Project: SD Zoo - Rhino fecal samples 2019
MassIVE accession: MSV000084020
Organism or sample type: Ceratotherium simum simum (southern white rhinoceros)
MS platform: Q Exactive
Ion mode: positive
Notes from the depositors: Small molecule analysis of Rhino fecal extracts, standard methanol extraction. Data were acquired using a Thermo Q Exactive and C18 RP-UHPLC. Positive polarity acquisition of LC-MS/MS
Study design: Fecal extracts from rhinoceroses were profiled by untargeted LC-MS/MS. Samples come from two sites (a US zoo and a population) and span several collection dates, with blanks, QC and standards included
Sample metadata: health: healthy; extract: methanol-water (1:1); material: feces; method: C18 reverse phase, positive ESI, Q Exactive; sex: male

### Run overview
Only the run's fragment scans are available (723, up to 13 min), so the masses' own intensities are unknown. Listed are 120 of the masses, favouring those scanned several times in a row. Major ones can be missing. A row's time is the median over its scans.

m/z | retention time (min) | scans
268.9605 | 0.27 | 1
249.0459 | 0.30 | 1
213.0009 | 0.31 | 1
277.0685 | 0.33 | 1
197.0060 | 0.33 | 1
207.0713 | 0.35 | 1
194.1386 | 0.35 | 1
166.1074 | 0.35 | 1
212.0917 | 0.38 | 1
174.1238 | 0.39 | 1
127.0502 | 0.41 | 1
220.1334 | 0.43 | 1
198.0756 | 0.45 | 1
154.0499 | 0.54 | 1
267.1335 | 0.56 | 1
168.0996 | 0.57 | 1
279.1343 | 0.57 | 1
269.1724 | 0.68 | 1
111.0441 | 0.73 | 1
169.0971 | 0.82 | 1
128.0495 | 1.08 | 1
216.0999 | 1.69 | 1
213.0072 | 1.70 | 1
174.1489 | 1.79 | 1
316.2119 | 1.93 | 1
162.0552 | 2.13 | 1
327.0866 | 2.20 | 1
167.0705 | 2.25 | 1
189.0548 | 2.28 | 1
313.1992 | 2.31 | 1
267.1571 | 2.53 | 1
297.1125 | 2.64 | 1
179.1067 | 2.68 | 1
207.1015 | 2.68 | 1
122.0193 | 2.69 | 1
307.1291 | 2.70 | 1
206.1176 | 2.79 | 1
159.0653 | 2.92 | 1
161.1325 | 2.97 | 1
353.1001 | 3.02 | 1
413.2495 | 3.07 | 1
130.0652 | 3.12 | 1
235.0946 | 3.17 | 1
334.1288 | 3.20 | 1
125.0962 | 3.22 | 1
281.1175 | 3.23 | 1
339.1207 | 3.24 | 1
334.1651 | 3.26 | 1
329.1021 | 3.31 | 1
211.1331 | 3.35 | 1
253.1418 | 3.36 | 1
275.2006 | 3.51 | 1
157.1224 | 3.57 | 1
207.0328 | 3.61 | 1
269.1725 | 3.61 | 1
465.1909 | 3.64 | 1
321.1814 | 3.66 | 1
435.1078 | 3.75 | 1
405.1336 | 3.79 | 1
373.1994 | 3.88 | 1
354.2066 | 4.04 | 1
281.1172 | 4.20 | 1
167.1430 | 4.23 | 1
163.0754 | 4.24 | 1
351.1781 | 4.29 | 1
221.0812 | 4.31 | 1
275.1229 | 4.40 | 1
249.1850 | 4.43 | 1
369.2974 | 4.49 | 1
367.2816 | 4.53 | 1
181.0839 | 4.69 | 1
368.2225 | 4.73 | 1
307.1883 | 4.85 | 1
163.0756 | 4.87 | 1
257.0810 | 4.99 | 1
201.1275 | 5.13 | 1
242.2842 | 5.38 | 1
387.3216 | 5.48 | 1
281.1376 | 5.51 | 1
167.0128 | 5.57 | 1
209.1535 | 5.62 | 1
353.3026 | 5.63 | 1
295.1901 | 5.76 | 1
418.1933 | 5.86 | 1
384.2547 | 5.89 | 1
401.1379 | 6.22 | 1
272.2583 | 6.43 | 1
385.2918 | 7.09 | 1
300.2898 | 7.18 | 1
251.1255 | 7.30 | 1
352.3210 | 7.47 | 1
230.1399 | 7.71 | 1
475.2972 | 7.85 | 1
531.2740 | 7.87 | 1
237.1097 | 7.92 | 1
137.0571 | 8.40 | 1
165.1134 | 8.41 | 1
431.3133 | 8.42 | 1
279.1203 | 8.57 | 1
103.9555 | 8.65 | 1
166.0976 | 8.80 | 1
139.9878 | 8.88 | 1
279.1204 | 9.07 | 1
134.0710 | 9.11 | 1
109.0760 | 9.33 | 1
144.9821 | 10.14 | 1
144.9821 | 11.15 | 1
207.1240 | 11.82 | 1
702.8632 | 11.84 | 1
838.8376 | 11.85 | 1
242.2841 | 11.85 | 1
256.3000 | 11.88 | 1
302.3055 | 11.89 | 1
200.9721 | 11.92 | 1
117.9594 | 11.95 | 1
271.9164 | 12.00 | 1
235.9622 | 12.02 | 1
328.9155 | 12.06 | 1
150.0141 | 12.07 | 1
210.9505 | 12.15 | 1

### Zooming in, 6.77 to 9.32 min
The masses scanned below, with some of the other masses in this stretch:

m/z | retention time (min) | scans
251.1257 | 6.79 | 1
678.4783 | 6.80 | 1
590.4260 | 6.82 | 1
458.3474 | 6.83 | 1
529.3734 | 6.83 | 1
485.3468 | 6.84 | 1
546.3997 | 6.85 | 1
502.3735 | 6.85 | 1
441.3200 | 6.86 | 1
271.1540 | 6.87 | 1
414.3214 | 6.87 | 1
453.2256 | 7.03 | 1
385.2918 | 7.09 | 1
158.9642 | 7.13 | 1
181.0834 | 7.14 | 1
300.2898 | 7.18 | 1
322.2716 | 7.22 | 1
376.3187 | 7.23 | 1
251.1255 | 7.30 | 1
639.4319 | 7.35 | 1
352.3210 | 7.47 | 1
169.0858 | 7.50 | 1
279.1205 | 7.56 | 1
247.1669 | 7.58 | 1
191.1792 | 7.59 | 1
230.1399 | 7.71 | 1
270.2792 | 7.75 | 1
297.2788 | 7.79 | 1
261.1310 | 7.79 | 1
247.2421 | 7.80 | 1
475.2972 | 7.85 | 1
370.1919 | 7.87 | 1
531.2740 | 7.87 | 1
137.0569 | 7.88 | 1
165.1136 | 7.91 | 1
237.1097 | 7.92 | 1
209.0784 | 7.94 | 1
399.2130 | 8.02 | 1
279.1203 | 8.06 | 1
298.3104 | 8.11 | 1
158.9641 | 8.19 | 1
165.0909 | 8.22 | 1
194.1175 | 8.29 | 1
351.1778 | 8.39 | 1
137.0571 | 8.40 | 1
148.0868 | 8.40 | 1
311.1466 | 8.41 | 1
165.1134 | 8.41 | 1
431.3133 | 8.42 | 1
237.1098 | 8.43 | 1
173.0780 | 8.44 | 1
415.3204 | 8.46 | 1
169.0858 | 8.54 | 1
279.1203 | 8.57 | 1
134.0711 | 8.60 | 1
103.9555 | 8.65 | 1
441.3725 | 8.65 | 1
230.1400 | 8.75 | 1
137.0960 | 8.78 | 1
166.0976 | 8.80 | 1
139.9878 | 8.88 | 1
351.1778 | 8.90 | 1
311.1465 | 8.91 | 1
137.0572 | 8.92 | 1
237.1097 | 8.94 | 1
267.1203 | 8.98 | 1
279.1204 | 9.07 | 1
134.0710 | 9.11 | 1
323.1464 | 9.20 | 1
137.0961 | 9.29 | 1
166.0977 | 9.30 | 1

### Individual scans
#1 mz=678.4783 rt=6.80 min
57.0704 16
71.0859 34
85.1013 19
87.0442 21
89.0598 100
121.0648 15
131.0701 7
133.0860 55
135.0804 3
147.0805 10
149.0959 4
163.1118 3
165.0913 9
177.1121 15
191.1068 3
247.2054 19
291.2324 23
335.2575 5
[M+NH4]+ of C35H64O11; a weak lead is CCCCCCCCCc1ccc(OCCOCCOCCOCCOCCOCCOCCOCCOCCOCCO)cc1 or something close to it.
Chance of each structure for C35H64O11 [M+NH4]+: CCCCCCCCCc1ccc(OCCOCCOCCOCCOCCOCCOCCOCCOCCOCCO)cc1, p=0.18 | CCCCCCC(C)(C)c1ccc(OCCOCCOCCOCCOCCOCCOCCOCCOCCOCCO)cc1, p=0.14 | CC(C)CC(C)CC(C)c1ccc(OCCOCCOCCOCCOCCOCCOCCOCCOCCOCCO)cc1, p=0.06 | none of these, p=0.62
Peaks: m/z 57.0704 C4H9+ | m/z 71.0859 C5H11+ | m/z 85.1013 C6H13+ | m/z 87.0442 C4H7O2+ | m/z 89.0598 C4H9O2+ | m/z 121.0648 C8H9O+ | m/z 131.0701 C6H11O3+ | m/z 133.0860 C6H13O3+ | m/z 147.0805 C10H11O+ | m/z 149.0959 C10H13O+ | m/z 165.0913 C10H13O2+ | m/z 177.1121 C8H17O4+ | m/z 247.2054 C17H27O+ | m/z 291.2324 C19H31O2+ | m/z 335.2575 C21H35O3+

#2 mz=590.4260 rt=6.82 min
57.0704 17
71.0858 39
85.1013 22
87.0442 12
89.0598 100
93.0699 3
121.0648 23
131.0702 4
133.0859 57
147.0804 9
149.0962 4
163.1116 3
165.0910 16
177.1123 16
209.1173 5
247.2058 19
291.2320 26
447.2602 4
[M+NH4]+ of C31H56O9; a weak lead is CCCCCCCCCc1ccc(OCCOCCOCCOCCOCCOCCOCCOCCO)cc1 or something close to it. Likely class: Phenol ethers.
Chance of each structure for C31H56O9 [M+NH4]+: CCCCCCCCCc1ccc(OCCOCCOCCOCCOCCOCCOCCOCCO)cc1, p=0.30 | CCCCCCC(C)(C)c1ccc(OCCOCCOCCOCCOCCOCCOCCOCCO)cc1, p=0.20 | none of these, p=0.50
Peaks: m/z 57.0704 C4H9+ | m/z 71.0858 C5H11+ | m/z 85.1013 C6H13+ | m/z 87.0442 C4H7O2+ | m/z 121.0648 C8H9O+ | m/z 131.0702 C6H11O3+ | m/z 147.0804 C10H11O+ | m/z 149.0962 C10H13O+ | m/z 165.0910 C10H13O2+ | m/z 209.1173 C12H17O3+ | m/z 247.2058 C17H27O+ | m/z 291.2320 C19H31O2+

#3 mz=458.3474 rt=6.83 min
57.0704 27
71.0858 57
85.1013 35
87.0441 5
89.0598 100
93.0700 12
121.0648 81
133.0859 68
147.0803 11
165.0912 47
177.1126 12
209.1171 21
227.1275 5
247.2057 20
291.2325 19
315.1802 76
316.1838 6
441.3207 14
Ion C25H48NO6+, likely [M+NH4]+ of C25H44O6; structure open. Likely class: Benzene and substituted derivatives.
Chance of each structure for C25H44O6 [M+NH4]+: CCCCCCC(C)(C)c1ccc(OCCOCCOCCOCCOCCO)cc1, p=0.28 | CCCCCCCCCc1ccc(OCCOCCOCCOCCOCCO)cc1, p=0.14 | none of these, p=0.58
Peaks: m/z 57.0704 C4H9+ | m/z 71.0858 C5H11+ | m/z 85.1013 C6H13+ | m/z 87.0441 C4H7O2+ | m/z 93.0700 C7H9+ | m/z 121.0648 C8H9O+ | m/z 147.0803 C10H11O+ | m/z 165.0912 C10H13O2+ | m/z 209.1171 C12H17O3+ | m/z 227.1275 C12H19O4+ | m/z 247.2057 C17H27O+ | m/z 315.1802 C16H27O6+ (C9H21N lost) | m/z 441.3207 C25H45O6+ (NH3 lost)

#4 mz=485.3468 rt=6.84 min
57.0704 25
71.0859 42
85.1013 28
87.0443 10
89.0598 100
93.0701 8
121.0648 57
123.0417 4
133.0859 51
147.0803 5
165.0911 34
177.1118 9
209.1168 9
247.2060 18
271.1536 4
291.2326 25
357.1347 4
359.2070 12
[M+H]+ of C27H48O7; a weak lead is CCCCCCCCCc1ccc(OCCOCCOCCOCCOCCOCCO)cc1 or something close to it. Likely class: Phenol ethers.
Chance of each structure for C27H48O7 [M+H]+: CCCCCCCCCc1ccc(OCCOCCOCCOCCOCCOCCO)cc1, p=0.32 | CCCCCCC(C)(C)c1ccc(OCCOCCOCCOCCOCCOCCO)cc1, p=0.12 | CCC(C)CCC(CC)c1ccc(OCCOCCOCCOCCOCCOCCO)cc1, p=0.04 | none of these, p=0.52
Peaks: m/z 57.0704 C4H9+ | m/z 71.0859 C5H11+ | m/z 85.1013 C6H13+ | m/z 87.0443 C4H7O2+ | m/z 93.0701 C7H9+ | m/z 121.0648 C8H9O+ | m/z 147.0803 C10H11O+ | m/z 165.0911 C10H13O2+ | m/z 209.1168 C12H17O3+ | m/z 247.2060 C17H27O+ | m/z 291.2326 C19H31O2+ (C8H18O5 lost) | m/z 359.2070 C18H31O7+ (C9H18 lost)

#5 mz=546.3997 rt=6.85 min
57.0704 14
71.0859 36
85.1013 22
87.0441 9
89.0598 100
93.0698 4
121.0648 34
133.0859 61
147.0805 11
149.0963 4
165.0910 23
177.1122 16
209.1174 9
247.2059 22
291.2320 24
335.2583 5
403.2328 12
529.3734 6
[M+NH4]+ of C29H52O8; a weak lead is CCCCCCCCCc1ccc(OCCOCCOCCOCCOCCOCCOCCO)cc1 or something close to it. Likely class: Benzene and substituted derivatives.
Chance of each structure for C29H52O8 [M+NH4]+: CCCCCCCCCc1ccc(OCCOCCOCCOCCOCCOCCOCCO)cc1, p=0.22 | CCCCCCC(C)(C)c1ccc(OCCOCCOCCOCCOCCOCCOCCO)cc1, p=0.18 | none of these, p=0.60
Peaks: m/z 57.0704 C4H9+ | m/z 71.0859 C5H11+ | m/z 85.1013 C6H13+ | m/z 87.0441 C4H7O2+ | m/z 121.0648 C8H9O+ | m/z 147.0805 C10H11O+ | m/z 165.0910 C10H13O2+ | m/z 209.1174 C12H17O3+ | m/z 247.2059 C17H27O+ | m/z 291.2320 C19H31O2+ | m/z 403.2328 C20H35O8+ (C9H21N lost) | m/z 529.3734 C29H53O8+ (NH3 lost)

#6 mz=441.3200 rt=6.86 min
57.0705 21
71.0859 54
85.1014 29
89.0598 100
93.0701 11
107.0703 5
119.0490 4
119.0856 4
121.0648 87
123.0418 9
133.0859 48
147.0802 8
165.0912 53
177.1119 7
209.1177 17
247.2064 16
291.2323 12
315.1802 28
Comes out with scan 3, and the two masses fit one molecule, C25H44O6, as [M+NH4]+ there and [M+H]+ here. [M+H]+ of C25H44O6; a weak lead is CCCCCCCCCc1ccc(OCCOCCOCCOCCOCCO)cc1 or something close to it.
Chance of each structure for C25H44O6 [M+H]+: CCCCCCCCCc1ccc(OCCOCCOCCOCCOCCO)cc1, p=0.28 | CCCCCCC(C)(C)c1ccc(OCCOCCOCCOCCOCCO)cc1, p=0.14 | none of these, p=0.58
Peaks: m/z 57.0705 C4H9+ | m/z 71.0859 C5H11+ | m/z 85.1014 C6H13+ | m/z 93.0701 C7H9+ | m/z 107.0703 C4H11O3+ | m/z 121.0648 C8H9O+ | m/z 147.0802 C10H11O+ | m/z 165.0912 C10H13O2+ | m/z 209.1177 C12H17O3+ | m/z 247.2064 C17H27O+ (C8H18O5 lost) | m/z 291.2323 C19H31O2+ (C6H14O4 lost) | m/z 315.1802 C16H27O6+ (C9H18 lost)

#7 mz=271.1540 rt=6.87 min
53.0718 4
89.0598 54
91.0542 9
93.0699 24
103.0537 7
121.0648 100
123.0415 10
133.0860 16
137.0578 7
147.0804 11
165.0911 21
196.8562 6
Likely 2-[2-[2-(2-phenoxyethoxy)ethoxy]ethoxy]ethanol, OCCOCCOCCOCCOc1ccccc1 (C14H22O5, [M+H]+). Likely class: Phenol ethers.
Chance of each structure for C14H22O5 [M+H]+: 2-[2-[2-(2-phenoxyethoxy)ethoxy]ethoxy]ethanol, OCCOCCOCCOCCOc1ccccc1, p=0.76 | none of these, p=0.24
Peaks: m/z 89.0598 C4H9O2+ from *CCOCCO | m/z 91.0542 C7H7+ (C7H16O5 lost) | m/z 93.0699 C7H9+ (C7H14O5 lost) | m/z 103.0537 C8H7+ | m/z 121.0648 C8H9O+ from *CCOc1ccccc1 | m/z 133.0860 C6H13O3+ from *CCOCCOCCO | m/z 147.0804 C10H11O+ | m/z 165.0911 C10H13O2+ from *CCOCCOc1ccccc1

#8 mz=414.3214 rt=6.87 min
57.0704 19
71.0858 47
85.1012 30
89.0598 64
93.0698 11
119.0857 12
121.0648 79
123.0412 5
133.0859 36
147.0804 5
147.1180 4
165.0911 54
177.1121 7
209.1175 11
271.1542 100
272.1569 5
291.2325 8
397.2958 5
[M+NH4]+ of C23H40O5; a weak lead is nonoxynol 4, CCCCCCCCCc1ccc(OCCOCCOCCOCCO)cc1 or something close to it.
Peaks: m/z 57.0704 C4H9+ | m/z 71.0858 C5H11+ | m/z 85.1012 C6H13+ | m/z 93.0698 C7H9+ | m/z 119.0857 C9H11+ | m/z 121.0648 C8H9O+ | m/z 147.0804 C10H11O+ | m/z 165.0911 C10H13O2+ | m/z 209.1175 C12H17O3+ | m/z 271.1542 C14H23O5+ (C9H21N lost) | m/z 397.2958 C23H41O5+ (NH3 lost)

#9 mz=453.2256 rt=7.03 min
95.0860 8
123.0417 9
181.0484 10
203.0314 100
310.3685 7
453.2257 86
Ion C25H34NaO6+, likely [M+Na]+ of C25H34O6; structure open. A better scan would help confirm this.
Chance of each structure for C25H34O6 [M+Na]+: Myrothecisin C, CC(=O)OC1CC=C2C(CCC(C)C2(C)Cc2c(O)cc(CO)c(C=O)c2O)C1(C)C, p=0.15 | Stachybotrysin B, CC(=O)OC1CCC2(C)C(CCC(C)C23Cc2c(O)cc(CO)c(C=O)c2O3)C1(C)C, p=0.08 | Hongoquercin B, CC(=O)OC1CCC2(C)C3Cc4c(cc(C)c(C(=O)O)c4O)OC3(C)CCC2C1(C)C, p=0.05 | none of these, p=0.72
Peaks: m/z 95.0860 C7H11+ | m/z 123.0417 C5H8NaO2+ | m/z 203.0314 C9H8NaO4+ | m/z 453.2257 precursor

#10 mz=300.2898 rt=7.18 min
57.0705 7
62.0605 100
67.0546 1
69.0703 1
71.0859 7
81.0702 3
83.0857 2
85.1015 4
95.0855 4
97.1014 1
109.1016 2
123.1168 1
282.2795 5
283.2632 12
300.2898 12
[M+H]+ of Palmitoylethanolamide (C18H37NO2); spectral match. CCCCCCCCCCCCCCCC(=O)NCCO Shorthand NAE 16:0. Chain isomers are possible. Compound class: Organic acids and derivatives > Carboximidic acids and derivatives.
Peaks: m/z 57.0705 C4H9+ | m/z 62.0605 C2H8NO+ | m/z 67.0546 C5H7+ | m/z 69.0703 C5H9+ | m/z 71.0859 C5H11+ | m/z 81.0702 C6H9+ | m/z 83.0857 C6H11+ | m/z 85.1015 C6H13+ | m/z 95.0855 C7H11+ | m/z 97.1014 C7H13+ | m/z 109.1016 C8H13+ | m/z 123.1168 C9H15+ | m/z 282.2795 C18H36NO+ (H2O lost) | m/z 283.2632 C18H35O2+ (NH3 lost) | m/z 300.2898 precursor

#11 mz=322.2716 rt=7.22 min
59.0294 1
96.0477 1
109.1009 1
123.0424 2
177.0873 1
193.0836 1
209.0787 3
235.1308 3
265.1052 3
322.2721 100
Comes out with scan 10, and together they fit one molecule, C18H37NO2, as [M+H]+ there and [M+Na]+ here. That would make the ion C18H37NNaO2+.

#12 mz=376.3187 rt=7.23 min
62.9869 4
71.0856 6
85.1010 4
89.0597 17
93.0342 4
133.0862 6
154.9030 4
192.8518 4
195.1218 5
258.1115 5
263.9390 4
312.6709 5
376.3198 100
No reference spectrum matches. Formula: undetermined. By mass alone: 133.0862 C6H13O3+, 89.0597 C4H9O2+, 85.1010 C6H13+, 71.0856 C5H11+. Commonly read as 133.0862 (polyethylene glycol unit), 89.0597 (polyethylene glycol unit), though other structures fit.

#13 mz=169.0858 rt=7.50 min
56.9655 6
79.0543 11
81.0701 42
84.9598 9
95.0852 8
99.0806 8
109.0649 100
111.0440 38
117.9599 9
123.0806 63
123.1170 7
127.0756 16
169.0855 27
Ion C9H13O3+, likely [M+H]+ of C9H12O3; structure open.
Chance of each structure for C9H12O3 [M+H]+: 3-methyl-2-(3-oxobutyl)-2H-furan-5-one, CC(=O)CCC1OC(=O)C=C1C, p=0.18 | 3,5-dimethyl-5-(2-oxopropyl)furan-2-one, CC(=O)CC1(C)C=C(C)C(=O)O1, p=0.14 | CC(=O)CCC1=C(C)COC1=O (in silico), p=0.07 | CC(=O)CC1OC(=O)C(C)=C1C (in silico), p=0.03 | none of these, p=0.58
Peaks: m/z 79.0543 C6H7+ (C3H6O3 lost) | m/z 81.0701 C6H9+ (C3H4O3 lost) | m/z 95.0852 C7H11+ (C2H2O3 lost) | m/z 99.0806 C6H11O+ (C3H2O2 lost) | m/z 109.0649 C7H9O+ (C2H4O2 lost) | m/z 111.0440 C6H7O2+ (C3H6O lost) | m/z 123.0806 C8H11O+ (CH2O2 lost) | m/z 127.0756 C7H11O2+ (C2H2O lost) | m/z 169.0855 precursor

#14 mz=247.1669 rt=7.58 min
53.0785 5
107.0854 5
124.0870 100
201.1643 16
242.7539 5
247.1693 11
Best ion formula, uncertain: C12H19N6+. This ion alone may not settle the call.
Peaks: m/z 107.0854 C8H11+ (C4H8N6 lost) | m/z 124.0870 C6H10N3+ (C6H9N3 lost) | m/z 247.1693 precursor

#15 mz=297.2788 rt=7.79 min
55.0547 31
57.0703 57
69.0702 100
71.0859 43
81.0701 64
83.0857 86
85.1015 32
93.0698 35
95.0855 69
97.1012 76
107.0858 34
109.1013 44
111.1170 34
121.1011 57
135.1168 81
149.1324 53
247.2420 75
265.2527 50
Tentatively the lipid FA 18:1 methyl ester (C19H36O2, [M+H]+).
Peaks: m/z 55.0547 C4H7+ | m/z 57.0703 C4H9+ | m/z 69.0702 C5H9+ | m/z 71.0859 C5H11+ | m/z 81.0701 C6H9+ | m/z 83.0857 C6H11+ | m/z 85.1015 C6H13+ | m/z 93.0698 C7H9+ | m/z 95.0855 C7H11+ | m/z 97.1012 C7H13+ | m/z 107.0858 C8H11+ | m/z 109.1013 C8H13+ (C11H24O2 lost) | m/z 111.1170 C8H15+ (C11H22O2 lost) | m/z 121.1011 C9H13+ | m/z 135.1168 C10H15+ | m/z 149.1324 C11H17+ | m/z 247.2420 C18H31+ | m/z 265.2527 C18H33O+ (CH4O lost)

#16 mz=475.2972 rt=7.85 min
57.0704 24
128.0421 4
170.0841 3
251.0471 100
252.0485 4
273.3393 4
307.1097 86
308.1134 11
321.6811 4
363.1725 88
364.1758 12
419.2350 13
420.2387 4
Ion C28H44O4P+, likely [M+H]+ of C28H43O4P; structure open. Likely class: Organic phosphoric acids and derivatives.
Peaks: m/z 57.0704 C4H9+ | m/z 251.0471 C12H12O4P+ | m/z 307.1097 C16H20O4P+ (C12H24 lost) | m/z 363.1725 C20H28O4P+ (C8H16 lost) | m/z 419.2350 C24H36O4P+ (C4H8 lost)

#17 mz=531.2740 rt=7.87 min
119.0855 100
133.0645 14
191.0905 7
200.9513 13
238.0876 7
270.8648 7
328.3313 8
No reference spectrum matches. Formula: undetermined. By mass alone: 133.0645 C9H9O+, 119.0855 C9H11+.

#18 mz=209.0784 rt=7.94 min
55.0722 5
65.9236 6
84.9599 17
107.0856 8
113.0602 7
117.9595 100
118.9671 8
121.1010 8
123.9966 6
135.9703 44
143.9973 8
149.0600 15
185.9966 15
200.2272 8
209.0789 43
Best ion formula, uncertain: C9H14NaO4+. May be an in-source fragment. Much of the strong signal is not assigned to this ion.

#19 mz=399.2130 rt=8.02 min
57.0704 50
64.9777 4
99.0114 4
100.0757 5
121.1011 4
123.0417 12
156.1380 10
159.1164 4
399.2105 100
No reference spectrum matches. Formula: undetermined. By mass alone: 156.1380 C9H18NO+, 121.1011 C9H13+, 100.0757 C5H10NO+, 57.0704 C4H9+.

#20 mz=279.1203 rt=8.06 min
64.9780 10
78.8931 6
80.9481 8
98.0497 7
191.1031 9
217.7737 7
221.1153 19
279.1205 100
Best ion formula, uncertain: C13H20NaO5+. A better scan would help confirm this.

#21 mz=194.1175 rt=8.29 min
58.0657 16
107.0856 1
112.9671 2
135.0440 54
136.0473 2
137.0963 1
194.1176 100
The ion is C11H16NO2+.
Peaks: m/z 58.0657 C3H8N+ (C8H8O2 lost) | m/z 135.0440 C8H7O2+ (C3H9N lost) | m/z 194.1176 precursor

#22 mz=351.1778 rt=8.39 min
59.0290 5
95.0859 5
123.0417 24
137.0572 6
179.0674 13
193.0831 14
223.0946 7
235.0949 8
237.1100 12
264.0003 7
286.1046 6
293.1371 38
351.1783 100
Ion C17H28NaO6+, likely [M+Na]+ of C17H28O6; structure open.
Chance of each structure for C17H28O6 [M+Na]+: CC(=O)OC1C2OC(C)(C)OC2CCC12OC(C)(C)OC2(C)C, p=0.11 | CC(C)C=CC1(O)C(C2COC(C)(C)O2)OC2OC(C)(C)OC21, p=0.05 | none of these, p=0.84
Peaks: m/z 95.0859 C7H11+ | m/z 123.0417 C5H8NaO2+ | m/z 137.0572 C6H10NaO2+ | m/z 179.0674 C8H12NaO3+ (C9H16O3 lost) | m/z 193.0831 C9H14NaO3+ (C8H14O3 lost) | m/z 223.0946 C10H16NaO4+ (C7H12O2 lost) | m/z 235.0949 C11H16NaO4+ (C6H12O2 lost) | m/z 237.1100 C11H18NaO4+ (C6H10O2 lost) | m/z 293.1371 C14H22NaO5+ (C3H6O lost) | m/z 351.1783 precursor

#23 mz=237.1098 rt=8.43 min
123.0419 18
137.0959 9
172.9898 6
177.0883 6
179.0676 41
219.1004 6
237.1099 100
The ion is C11H18NaO4+.
Peaks: m/z 123.0419 C5H8NaO2+ (C6H10O2 lost) | m/z 137.0959 C9H13O+ (C2H5NaO3 lost) | m/z 177.0883 C9H14NaO2+ (C2H4O2 lost) | m/z 179.0676 C8H12NaO3+ (C3H6O lost) | m/z 237.1099 precursor

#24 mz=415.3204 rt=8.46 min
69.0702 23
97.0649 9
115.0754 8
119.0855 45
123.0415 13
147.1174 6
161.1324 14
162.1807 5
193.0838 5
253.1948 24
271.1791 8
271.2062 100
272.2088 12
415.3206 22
Ion C27H43O3+, likely [M+H]+ of C27H42O3; structure open. Likely class: Prenol lipids.
Peaks: m/z 69.0702 C5H9+ | m/z 97.0649 C6H9O+ | m/z 115.0754 C6H11O2+ | m/z 119.0855 C9H11+ | m/z 147.1174 C11H15+ | m/z 161.1324 C12H17+ | m/z 253.1948 C19H25+ (C8H18O3 lost) | m/z 271.2062 C19H27O+ (C8H16O2 lost) | m/z 415.3206 precursor

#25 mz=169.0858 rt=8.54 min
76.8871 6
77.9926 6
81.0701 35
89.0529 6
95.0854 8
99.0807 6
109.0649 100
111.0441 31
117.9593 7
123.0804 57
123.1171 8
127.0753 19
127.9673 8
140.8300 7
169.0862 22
Ion C9H13O3+, likely [M+H]+ of C9H12O3; structure open.
Chance of each structure for C9H12O3 [M+H]+: 3-methyl-2-(3-oxobutyl)-2H-furan-5-one, CC(=O)CCC1OC(=O)C=C1C, p=0.40 | 3,5-dimethyl-5-(2-oxopropyl)furan-2-one, CC(=O)CC1(C)C=C(C)C(=O)O1, p=0.10 | CC(=O)CCC1=C(C)COC1=O (in silico), p=0.05 | none of these, p=0.45
Peaks: m/z 81.0701 C6H9+ (C3H4O3 lost) | m/z 95.0854 C7H11+ (C2H2O3 lost) | m/z 99.0807 C6H11O+ (C3H2O2 lost) | m/z 109.0649 C7H9O+ (C2H4O2 lost) | m/z 111.0441 C6H7O2+ (C3H6O lost) | m/z 123.0804 C8H11O+ (CH2O2 lost) | m/z 127.0753 C7H11O2+ (C2H2O lost) | m/z 169.0862 precursor

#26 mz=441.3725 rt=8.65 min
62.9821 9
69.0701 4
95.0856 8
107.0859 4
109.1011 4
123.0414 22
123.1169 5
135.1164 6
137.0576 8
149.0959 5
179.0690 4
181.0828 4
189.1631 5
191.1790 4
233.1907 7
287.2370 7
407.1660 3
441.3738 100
The ion is C30H49O2+.

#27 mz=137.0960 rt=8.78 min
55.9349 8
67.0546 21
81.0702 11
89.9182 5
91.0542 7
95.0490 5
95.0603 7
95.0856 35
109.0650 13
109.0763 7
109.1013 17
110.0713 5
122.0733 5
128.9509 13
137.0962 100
The ion is C9H13O+.
Peaks: m/z 67.0546 C5H7+ (C4H6O lost) | m/z 81.0702 C6H9+ (C3H4O lost) | m/z 91.0542 C7H7+ (C2H6O lost) | m/z 95.0490 C6H7O+ (C3H6 lost) | m/z 95.0856 C7H11+ (C2H2O lost) | m/z 109.0650 C7H9O+ (C2H4 lost) | m/z 109.1013 C8H13+ (CO lost) | m/z 122.0733 C8H10O+• | m/z 137.0962 precursor

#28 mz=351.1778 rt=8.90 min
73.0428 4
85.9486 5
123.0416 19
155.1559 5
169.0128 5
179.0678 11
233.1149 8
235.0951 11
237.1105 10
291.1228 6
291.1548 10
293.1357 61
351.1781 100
Ion C17H28NaO6+, likely [M+Na]+ of C17H28O6; structure open.
Chance of each structure for C17H28O6 [M+Na]+: CC(=O)OC1C2OC(C)(C)OC2CCC12OC(C)(C)OC2(C)C, p=0.12 | CC(C)C=CC1(O)C(C2COC(C)(C)O2)OC2OC(C)(C)OC21, p=0.05 | none of these, p=0.83
Peaks: m/z 123.0416 C5H8NaO2+ | m/z 169.0128 C7H5O5+ | m/z 179.0678 C8H12NaO3+ (C9H16O3 lost) | m/z 233.1149 C12H18NaO3+ (C5H10O3 lost) | m/z 235.0951 C11H16NaO4+ (C6H12O2 lost) | m/z 237.1105 C11H18NaO4+ (C6H10O2 lost) | m/z 293.1357 C14H22NaO5+ (C3H6O lost) | m/z 351.1781 precursor

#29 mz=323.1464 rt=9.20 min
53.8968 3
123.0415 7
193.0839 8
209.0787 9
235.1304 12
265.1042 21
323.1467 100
Ion C15H24NaO6+, likely [M+Na]+ of C15H24O6; structure open.
Chance of each structure for C15H24O6 [M+Na]+: C=CCOC1C(C2COC(C)(C)O2)OC2OC(C)(C)OC21, p=0.06 | C=CCC1(O)C(C2COC(C)(C)O2)OC2OC(C)(C)OC21, p=0.06 | C=CC1(O)C2OC(C)(C)OC2OC1(C)C1COC(C)(C)O1, p=0.03 | none of these, p=0.85
Peaks: m/z 123.0415 C5H8NaO2+ | m/z 193.0839 C9H14NaO3+ (C6H10O3 lost) | m/z 209.0787 C9H14NaO4+ (C6H10O2 lost) | m/z 235.1304 C12H20NaO3+ (C3H4O3 lost) | m/z 265.1042 C12H18NaO5+ (C3H6O lost) | m/z 323.1467 precursor

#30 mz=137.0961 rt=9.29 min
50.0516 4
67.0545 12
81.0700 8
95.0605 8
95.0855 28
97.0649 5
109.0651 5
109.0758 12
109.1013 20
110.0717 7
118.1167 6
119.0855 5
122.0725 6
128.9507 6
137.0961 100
The ion is C9H13O+.
Peaks: m/z 67.0545 C5H7+ (C4H6O lost) | m/z 81.0700 C6H9+ (C3H4O lost) | m/z 95.0855 C7H11+ (C2H2O lost) | m/z 97.0649 C6H9O+ (C3H4 lost) | m/z 109.0651 C7H9O+ (C2H4 lost) | m/z 109.1013 C8H13+ (CO lost) | m/z 119.0855 C9H11+ (H2O lost) | m/z 122.0725 C8H10O+• | m/z 137.0961 precursor

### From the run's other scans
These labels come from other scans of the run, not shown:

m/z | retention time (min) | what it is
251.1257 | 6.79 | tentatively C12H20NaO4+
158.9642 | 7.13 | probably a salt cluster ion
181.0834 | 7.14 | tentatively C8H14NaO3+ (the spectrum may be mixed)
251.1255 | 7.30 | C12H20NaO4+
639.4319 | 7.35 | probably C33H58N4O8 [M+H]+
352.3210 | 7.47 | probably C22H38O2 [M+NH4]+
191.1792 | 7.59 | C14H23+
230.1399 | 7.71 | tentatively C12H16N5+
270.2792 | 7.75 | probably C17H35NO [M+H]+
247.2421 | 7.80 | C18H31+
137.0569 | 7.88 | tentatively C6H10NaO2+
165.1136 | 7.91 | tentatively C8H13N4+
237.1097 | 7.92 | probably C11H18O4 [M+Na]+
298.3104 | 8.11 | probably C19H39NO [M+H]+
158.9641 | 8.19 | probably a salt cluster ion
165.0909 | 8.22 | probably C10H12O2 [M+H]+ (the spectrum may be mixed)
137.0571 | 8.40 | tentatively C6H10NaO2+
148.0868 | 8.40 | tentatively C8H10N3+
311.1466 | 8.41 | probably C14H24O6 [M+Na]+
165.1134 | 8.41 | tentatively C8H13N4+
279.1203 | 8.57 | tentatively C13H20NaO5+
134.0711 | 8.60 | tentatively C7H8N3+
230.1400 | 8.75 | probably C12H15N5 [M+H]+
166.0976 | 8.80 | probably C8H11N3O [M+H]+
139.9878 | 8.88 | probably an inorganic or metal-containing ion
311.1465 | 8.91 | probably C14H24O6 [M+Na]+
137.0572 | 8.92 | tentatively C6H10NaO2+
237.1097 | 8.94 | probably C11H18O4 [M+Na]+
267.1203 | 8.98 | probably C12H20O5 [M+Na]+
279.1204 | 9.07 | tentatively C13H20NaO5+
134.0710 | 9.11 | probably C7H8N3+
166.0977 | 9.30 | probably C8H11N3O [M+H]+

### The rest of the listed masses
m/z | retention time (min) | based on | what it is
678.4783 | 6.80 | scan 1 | tentatively CCCCCCCCCc1ccc(OCCOCCOCCOCCOCCOCCOCCOCCOCCOCCO)cc1 or an isomer, C35H64O11 [M+NH4]+, usually a lab contaminant
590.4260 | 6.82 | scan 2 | tentatively CCCCCCCCCc1ccc(OCCOCCOCCOCCOCCOCCOCCOCCO)cc1 or an isomer, C31H56O9 [M+NH4]+, usually a lab contaminant
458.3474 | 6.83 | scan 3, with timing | probably [M+NH4]+ of the molecule that gives 441.3200 (tentatively CCCCCCCCCc1ccc(OCCOCCOCCOCCOCCO)cc1 or an isomer), usually a lab contaminant
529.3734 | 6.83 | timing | probably [M+H]+ of the molecule that gives 546.3997 (tentatively CCCCCCCCCc1ccc(OCCOCCOCCOCCOCCOCCOCCO)cc1 or an isomer), usually a lab contaminant
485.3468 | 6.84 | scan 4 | tentatively CCCCCCCCCc1ccc(OCCOCCOCCOCCOCCOCCO)cc1 or an isomer, C27H48O7 [M+H]+, usually a lab contaminant
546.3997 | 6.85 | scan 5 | tentatively CCCCCCCCCc1ccc(OCCOCCOCCOCCOCCOCCOCCO)cc1 or an isomer, C29H52O8 [M+NH4]+, usually a lab contaminant
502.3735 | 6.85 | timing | probably [M+NH4]+ of the molecule that gives 485.3468 (tentatively CCCCCCCCCc1ccc(OCCOCCOCCOCCOCCOCCO)cc1 or an isomer), usually a lab contaminant
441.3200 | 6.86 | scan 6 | tentatively CCCCCCCCCc1ccc(OCCOCCOCCOCCOCCO)cc1 or an isomer, C25H44O6 [M+H]+, usually a lab contaminant
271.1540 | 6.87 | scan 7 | likely 2-[2-[2-(2-phenoxyethoxy)ethoxy]ethoxy]ethanol, C14H22O5 [M+H]+, usually a lab contaminant
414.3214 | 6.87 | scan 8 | tentatively nonoxynol 4 or an isomer, C23H40O5 [M+NH4]+, usually a lab contaminant
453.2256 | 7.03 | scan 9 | probably C25H34O6 [M+Na]+
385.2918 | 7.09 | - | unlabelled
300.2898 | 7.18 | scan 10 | putatively Palmitoylethanolamide or an isomer, C18H37NO2 [M+H]+
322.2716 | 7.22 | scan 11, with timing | probably [M+Na]+ of the molecule that gives 300.2898 (putatively Palmitoylethanolamide or an isomer)
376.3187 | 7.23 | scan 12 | unlabelled
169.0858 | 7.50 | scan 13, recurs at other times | probably C9H12O3 [M+H]+ (perhaps background, or a peak's tail)
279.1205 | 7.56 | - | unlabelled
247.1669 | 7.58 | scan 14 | tentatively C12H19N6+
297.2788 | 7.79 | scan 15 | tentatively FA 18:1 methyl ester, C19H36O2 [M+H]+
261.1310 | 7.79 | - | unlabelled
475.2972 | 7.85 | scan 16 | probably C28H43O4P [M+H]+
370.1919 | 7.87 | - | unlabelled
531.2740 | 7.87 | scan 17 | unlabelled
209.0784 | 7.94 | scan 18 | tentatively C9H14NaO4+ (the spectrum may be mixed)
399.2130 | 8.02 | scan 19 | unlabelled
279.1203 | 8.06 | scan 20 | tentatively C13H20NaO5+
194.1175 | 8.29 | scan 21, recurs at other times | C11H16NO2+ (perhaps background, or a peak's tail)
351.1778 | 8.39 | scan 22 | probably C17H28O6 [M+Na]+
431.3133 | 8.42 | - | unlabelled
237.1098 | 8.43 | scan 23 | C11H18NaO4+
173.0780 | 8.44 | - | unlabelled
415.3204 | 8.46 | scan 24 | probably C27H42O3 [M+H]+
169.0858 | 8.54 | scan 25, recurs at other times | probably C9H12O3 [M+H]+ (perhaps background, or a peak's tail)
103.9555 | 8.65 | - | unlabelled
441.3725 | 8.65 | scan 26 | probably C30H49O2+
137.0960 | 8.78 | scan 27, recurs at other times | C9H13O+ (perhaps background, or a peak's tail)
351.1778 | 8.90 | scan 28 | probably C17H28O6 [M+Na]+
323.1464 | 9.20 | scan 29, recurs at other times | probably C15H24O6 [M+Na]+ (perhaps background, or a peak's tail)
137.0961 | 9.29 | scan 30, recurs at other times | C9H13O+ (perhaps background, or a peak's tail)

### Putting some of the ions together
- At 6.84 min, 2 masses probably come from one molecule, tentatively CCCCCCCCCc1ccc(OCCOCCOCCOCCOCCOCCO)cc1 or an isomer (C27H48O7), usually a lab contaminant: 485.3468 [M+H]+ and 502.3735 [M+NH4]+.
- At 6.85 min, 2 masses probably come from one molecule, tentatively CCCCCCCCCc1ccc(OCCOCCOCCOCCOCCOCCOCCO)cc1 or an isomer (C29H52O8), usually a lab contaminant: 546.3997 [M+NH4]+ and 529.3734 [M+H]+.
- At 6.86 min, 2 masses probably come from one molecule, tentatively CCCCCCCCCc1ccc(OCCOCCOCCOCCOCCO)cc1 or an isomer (C25H44O6), usually a lab contaminant: 441.3200 [M+H]+ and 458.3474 [M+NH4]+.
- At 7.18 min, 2 masses probably come from one molecule, putatively Palmitoylethanolamide or an isomer (C18H37NO2): 300.2898 [M+H]+ and 322.2716 [M+Na]+.